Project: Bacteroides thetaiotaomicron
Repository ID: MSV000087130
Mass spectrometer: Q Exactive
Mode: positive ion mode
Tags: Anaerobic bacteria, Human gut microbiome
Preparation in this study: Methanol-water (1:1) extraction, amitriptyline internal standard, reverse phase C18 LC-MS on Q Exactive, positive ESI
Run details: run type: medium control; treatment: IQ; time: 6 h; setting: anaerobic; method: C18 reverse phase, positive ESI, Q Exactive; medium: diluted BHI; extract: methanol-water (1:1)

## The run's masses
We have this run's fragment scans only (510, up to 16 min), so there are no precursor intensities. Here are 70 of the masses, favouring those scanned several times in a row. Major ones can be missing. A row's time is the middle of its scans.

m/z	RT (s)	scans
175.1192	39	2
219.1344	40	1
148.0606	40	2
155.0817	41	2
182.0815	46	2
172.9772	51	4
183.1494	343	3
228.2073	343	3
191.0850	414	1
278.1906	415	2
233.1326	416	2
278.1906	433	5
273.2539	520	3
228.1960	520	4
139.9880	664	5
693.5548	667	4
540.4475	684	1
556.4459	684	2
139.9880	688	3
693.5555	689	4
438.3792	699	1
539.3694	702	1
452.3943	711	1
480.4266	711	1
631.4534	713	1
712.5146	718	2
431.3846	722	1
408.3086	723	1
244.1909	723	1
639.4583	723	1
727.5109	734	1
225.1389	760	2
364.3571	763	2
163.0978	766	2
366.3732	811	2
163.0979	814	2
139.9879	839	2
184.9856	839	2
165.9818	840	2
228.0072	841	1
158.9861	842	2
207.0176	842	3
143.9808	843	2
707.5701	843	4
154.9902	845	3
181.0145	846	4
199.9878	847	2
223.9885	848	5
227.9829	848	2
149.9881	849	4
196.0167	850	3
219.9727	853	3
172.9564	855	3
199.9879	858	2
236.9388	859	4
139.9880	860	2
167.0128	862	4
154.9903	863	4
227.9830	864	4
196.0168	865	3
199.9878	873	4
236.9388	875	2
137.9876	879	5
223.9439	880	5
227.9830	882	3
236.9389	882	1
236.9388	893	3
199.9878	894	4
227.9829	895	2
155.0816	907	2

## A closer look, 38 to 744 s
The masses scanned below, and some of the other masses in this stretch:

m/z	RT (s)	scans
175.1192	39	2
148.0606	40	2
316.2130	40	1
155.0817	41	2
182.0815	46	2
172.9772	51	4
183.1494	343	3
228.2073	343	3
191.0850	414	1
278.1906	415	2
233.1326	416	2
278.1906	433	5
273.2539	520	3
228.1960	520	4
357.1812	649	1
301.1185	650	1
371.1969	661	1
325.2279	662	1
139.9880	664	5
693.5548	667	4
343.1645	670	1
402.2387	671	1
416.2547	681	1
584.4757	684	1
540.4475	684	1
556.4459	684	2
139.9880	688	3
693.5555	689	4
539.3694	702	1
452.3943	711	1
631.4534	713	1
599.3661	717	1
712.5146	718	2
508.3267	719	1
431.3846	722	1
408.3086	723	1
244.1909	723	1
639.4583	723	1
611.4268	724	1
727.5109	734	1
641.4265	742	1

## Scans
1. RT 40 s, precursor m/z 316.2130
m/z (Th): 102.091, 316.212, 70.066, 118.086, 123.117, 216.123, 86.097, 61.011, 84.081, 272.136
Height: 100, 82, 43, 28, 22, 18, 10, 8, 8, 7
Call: Likely formula C16H29NO5 ([M+H]+, ion C16H30NO5+). Likely class: Fatty Acyls.
Candidates for C16H29NO5 [M+H]+, with the chance of each: COC(=O)CCC(=O)OCCN1C(C)(C)CC(O)CC1(C)C: 0.10 | CC1(C)CC(OC(=O)CCCC(=O)O)CC(C)(C)N1CCO (in silico): 0.04 | COC(=O)CCC(=O)OC1CC(C)(C)N(CCO)C(C)(C)C1 (in silico): 0.04 | none of these: 0.82
Annotated peaks: 316.212: precursor | 216.123: C10H18NO4+ | 123.117: C9H15+ | 118.086: C5H12NO2+ | 102.091: C5H12NO+ | 86.097: C5H12N+ | 84.081: C5H10N+ | 70.066: C4H8N+

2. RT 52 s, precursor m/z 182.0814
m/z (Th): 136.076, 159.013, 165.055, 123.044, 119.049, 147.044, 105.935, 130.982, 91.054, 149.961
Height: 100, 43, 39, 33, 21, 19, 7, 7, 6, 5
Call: [M+H]+ of C9H11NO3, probably Tyrosine, NC(Cc1ccc(O)cc1)C(=O)O. Likely class: Carboxylic acids and derivatives.
Candidates for C9H11NO3 [M+H]+, with the chance of each: Tyrosine, NC(Cc1ccc(O)cc1)C(=O)O: 0.87 | none of these: 0.13
Annotated peaks: 165.055: C9H9O3+ | 147.044: C9H7O2+ | 136.076: C8H10NO+ tyrosine immonium | 123.044: C7H7O2+ | 119.049: C8H7O+ | 91.054: C7H7+ benzyl/tropylium

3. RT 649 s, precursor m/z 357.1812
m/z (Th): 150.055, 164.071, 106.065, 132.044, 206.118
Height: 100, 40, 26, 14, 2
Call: Likely formula C20H24N2O4 ([M+H]+, ion C20H25N2O4+).
Candidates for C20H24N2O4 [M+H]+, with the chance of each: CCCCOC(=O)Nc1ccc(Cc2ccc(NC(=O)OC)cc2)cc1: 0.17 | none of these: 0.83
Annotated peaks: 164.071: C9H10NO2+ | 150.055: C8H8NO2+ | 132.044: C8H6NO+ | 106.065: C7H8N+

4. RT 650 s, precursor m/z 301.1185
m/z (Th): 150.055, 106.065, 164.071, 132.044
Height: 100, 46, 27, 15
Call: Likely formula C16H16N2O4 ([M+H]+, ion C16H17N2O4+). Likely class: Benzene and substituted derivatives.
Candidates for C16H16N2O4 [M+H]+, with the chance of each: COC(=O)Nc1ccc(Cc2ccc(NC(=O)O)cc2)cc1 (in silico): 0.12 | none of these: 0.88
Annotated peaks: 164.071: C9H10NO2+ | 150.055: C8H8NO2+ | 132.044: C8H6NO+ | 106.065: C7H8N+

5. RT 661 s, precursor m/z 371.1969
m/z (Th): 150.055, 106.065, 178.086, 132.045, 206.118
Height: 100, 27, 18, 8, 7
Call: Likely formula C21H26N2O4 ([M+H]+, ion C21H27N2O4+). Likely class: Benzene and substituted derivatives.
Candidates for C21H26N2O4 [M+H]+, with the chance of each: ethyl 4-[3-(4-ethoxycarbonylanilino)propylamino]benzoate, CCOC(=O)c1ccc(NCCCNc2ccc(C(=O)OCC)cc2)cc1: 0.26 | CCOC(=O)Nc1ccc(C(C)(C)c2ccc(NC(=O)OCC)cc2)cc1: 0.05 | none of these: 0.69
Annotated peaks: 206.118: C12H16NO2+ | 178.086: C10H12NO2+ | 150.055: C8H8NO2+ | 132.045: C8H6NO+ | 106.065: C7H8N+

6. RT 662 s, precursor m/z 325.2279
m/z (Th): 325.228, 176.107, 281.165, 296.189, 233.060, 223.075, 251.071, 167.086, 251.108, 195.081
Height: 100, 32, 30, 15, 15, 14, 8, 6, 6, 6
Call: The ion is C21H29N2O+. Likely class: Benzene and substituted derivatives.
Annotated peaks: 325.228: precursor | 296.189: C19H24N2O+• | 281.165: C18H21N2O+ | 195.081: C14H11O+ | 176.107: C11H14NO+ | 167.086: C13H11+

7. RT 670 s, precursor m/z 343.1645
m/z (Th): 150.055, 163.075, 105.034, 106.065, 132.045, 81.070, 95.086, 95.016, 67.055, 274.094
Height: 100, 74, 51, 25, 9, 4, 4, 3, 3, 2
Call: Best ion formula, uncertain: C19H23N2O4+.
Annotated peaks: 163.075: C10H11O2+ | 150.055: C8H8NO2+ | 132.045: C8H6NO+ | 106.065: C7H8N+ | 105.034: C7H5O+ | 95.086: C7H11+ | 81.070: C6H9+

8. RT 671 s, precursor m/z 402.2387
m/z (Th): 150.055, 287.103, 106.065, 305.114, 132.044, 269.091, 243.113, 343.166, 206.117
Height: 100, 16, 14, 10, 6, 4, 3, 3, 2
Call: Likely formula C22H28N2O4 ([M+NH4]+, ion C22H32N3O4+).
Candidates for C22H28N2O4 [M+NH4]+, with the chance of each: CC(C)OC(=O)Nc1ccc(Cc2ccc(NC(=O)OC(C)(C)C)cc2)cc1 (in silico): 0.17 | none of these: 0.83
Annotated peaks: 287.103: C15H15N2O4+ | 150.055: C8H8NO2+ | 132.044: C8H6NO+ | 106.065: C7H8N+

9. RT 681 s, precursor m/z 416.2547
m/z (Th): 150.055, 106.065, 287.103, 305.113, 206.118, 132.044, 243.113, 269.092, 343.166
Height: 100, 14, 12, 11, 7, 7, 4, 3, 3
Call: Likely formula C23H30N2O4 ([M+NH4]+, ion C23H34N3O4+). Likely class: Benzene and substituted derivatives.
Candidates for C23H30N2O4 [M+NH4]+, with the chance of each: CC(C)COC(=O)Nc1ccc(Cc2ccc(NC(=O)OCC(C)C)cc2)cc1: 0.10 | CC(C)(C)OC(=O)Nc1ccc(Cc2ccc(NC(=O)OC(C)(C)C)cc2)cc1: 0.09 | CCC(C)OC(=O)Nc1ccc(Cc2ccc(NC(=O)OC(C)CC)cc2)cc1: 0.06 | CCCCOC(=O)Nc1ccc(Cc2ccc(NC(=O)OCCCC)cc2)cc1: 0.05 | CC(C)(C)OC(=O)c1cc(Cc2ccc(N)c(C(=O)OC(C)(C)C)c2)ccc1N: 0.03 | none of these: 0.67
Annotated peaks: 287.103: C15H15N2O4+ | 243.113: C14H15N2O2+ | 206.118: C12H16NO2+ | 150.055: C8H8NO2+ | 132.044: C8H6NO+ | 106.065: C7H8N+

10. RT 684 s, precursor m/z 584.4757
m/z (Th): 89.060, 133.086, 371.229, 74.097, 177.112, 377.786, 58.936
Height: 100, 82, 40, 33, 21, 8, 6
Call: The ion is C30H66NO9+. Likely class: Organooxygen compounds.
Annotated peaks: 371.229: C16H35O9+ | 177.112: C8H17O4+ | 133.086: C6H13O3+ | 89.060: C4H9O2+

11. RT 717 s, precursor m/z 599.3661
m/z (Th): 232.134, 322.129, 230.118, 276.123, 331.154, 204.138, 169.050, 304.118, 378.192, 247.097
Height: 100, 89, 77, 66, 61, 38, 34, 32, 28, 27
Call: Low-mass fragments fit 169.050 C8H9O4+. No confident formula. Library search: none.

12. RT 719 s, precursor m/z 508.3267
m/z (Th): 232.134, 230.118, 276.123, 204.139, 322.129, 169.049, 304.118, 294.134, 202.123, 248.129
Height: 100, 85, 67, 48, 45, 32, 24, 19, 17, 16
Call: Best ion formula, uncertain: C28H46NO7+.
Annotated peaks: 322.129: C16H20NO6+ | 294.134: C15H20NO5+ | 276.123: C15H18NO4+ | 248.129: C14H18NO3+ | 232.134: C14H18NO2+ | 230.118: C14H16NO2+ | 204.139: C13H18NO+ | 202.123: C13H16NO+ | 169.049: C8H9O4+

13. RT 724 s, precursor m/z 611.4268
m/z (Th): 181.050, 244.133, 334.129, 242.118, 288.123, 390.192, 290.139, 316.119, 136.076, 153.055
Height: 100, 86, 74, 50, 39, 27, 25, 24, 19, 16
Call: Low-mass fragments fit 153.055 C8H9O3+, 136.076 C8H10NO+. Commonly read as 136.076 (tyrosine immonium), though other structures fit. No confident formula. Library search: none.

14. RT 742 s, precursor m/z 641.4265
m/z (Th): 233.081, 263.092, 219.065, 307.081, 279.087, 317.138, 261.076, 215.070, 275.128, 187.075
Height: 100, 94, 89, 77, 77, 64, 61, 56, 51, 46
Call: No confident formula. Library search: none.

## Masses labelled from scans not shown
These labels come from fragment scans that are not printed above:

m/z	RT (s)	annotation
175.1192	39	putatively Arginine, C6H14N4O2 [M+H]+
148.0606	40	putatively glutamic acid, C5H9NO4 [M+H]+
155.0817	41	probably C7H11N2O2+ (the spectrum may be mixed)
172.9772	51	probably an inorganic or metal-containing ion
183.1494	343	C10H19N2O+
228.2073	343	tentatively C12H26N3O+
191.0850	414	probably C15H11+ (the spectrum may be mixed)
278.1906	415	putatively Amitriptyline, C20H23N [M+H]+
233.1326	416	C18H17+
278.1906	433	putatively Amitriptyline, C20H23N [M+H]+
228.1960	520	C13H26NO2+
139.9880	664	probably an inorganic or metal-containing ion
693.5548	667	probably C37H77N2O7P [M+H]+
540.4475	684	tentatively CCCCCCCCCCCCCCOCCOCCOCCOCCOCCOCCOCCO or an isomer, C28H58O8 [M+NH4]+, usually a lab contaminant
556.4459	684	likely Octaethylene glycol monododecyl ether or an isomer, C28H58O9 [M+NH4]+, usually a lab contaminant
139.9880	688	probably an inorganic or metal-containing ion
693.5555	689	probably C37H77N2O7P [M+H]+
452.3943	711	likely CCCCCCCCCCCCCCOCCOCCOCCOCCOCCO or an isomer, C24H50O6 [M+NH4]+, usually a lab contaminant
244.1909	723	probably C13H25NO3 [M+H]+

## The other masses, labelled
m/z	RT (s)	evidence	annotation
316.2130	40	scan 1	probably C16H29NO5 [M+H]+
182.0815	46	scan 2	likely Tyrosine, C9H11NO3 [M+H]+
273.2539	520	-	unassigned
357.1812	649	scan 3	probably C20H24N2O4 [M+H]+
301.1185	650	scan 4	probably C16H16N2O4 [M+H]+
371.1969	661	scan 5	probably C21H26N2O4 [M+H]+
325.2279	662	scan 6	C21H29N2O+
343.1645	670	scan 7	tentatively C19H23N2O4+
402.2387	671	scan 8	probably C22H28N2O4 [M+NH4]+
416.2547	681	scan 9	probably C23H30N2O4 [M+NH4]+
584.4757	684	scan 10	C30H66NO9+, in a PEG-type series, so probably a contaminant
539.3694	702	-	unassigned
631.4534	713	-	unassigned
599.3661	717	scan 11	unassigned
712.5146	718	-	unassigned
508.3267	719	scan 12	tentatively C28H46NO7+
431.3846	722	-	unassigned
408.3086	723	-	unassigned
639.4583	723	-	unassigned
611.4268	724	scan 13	unassigned
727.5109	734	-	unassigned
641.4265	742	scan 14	unassigned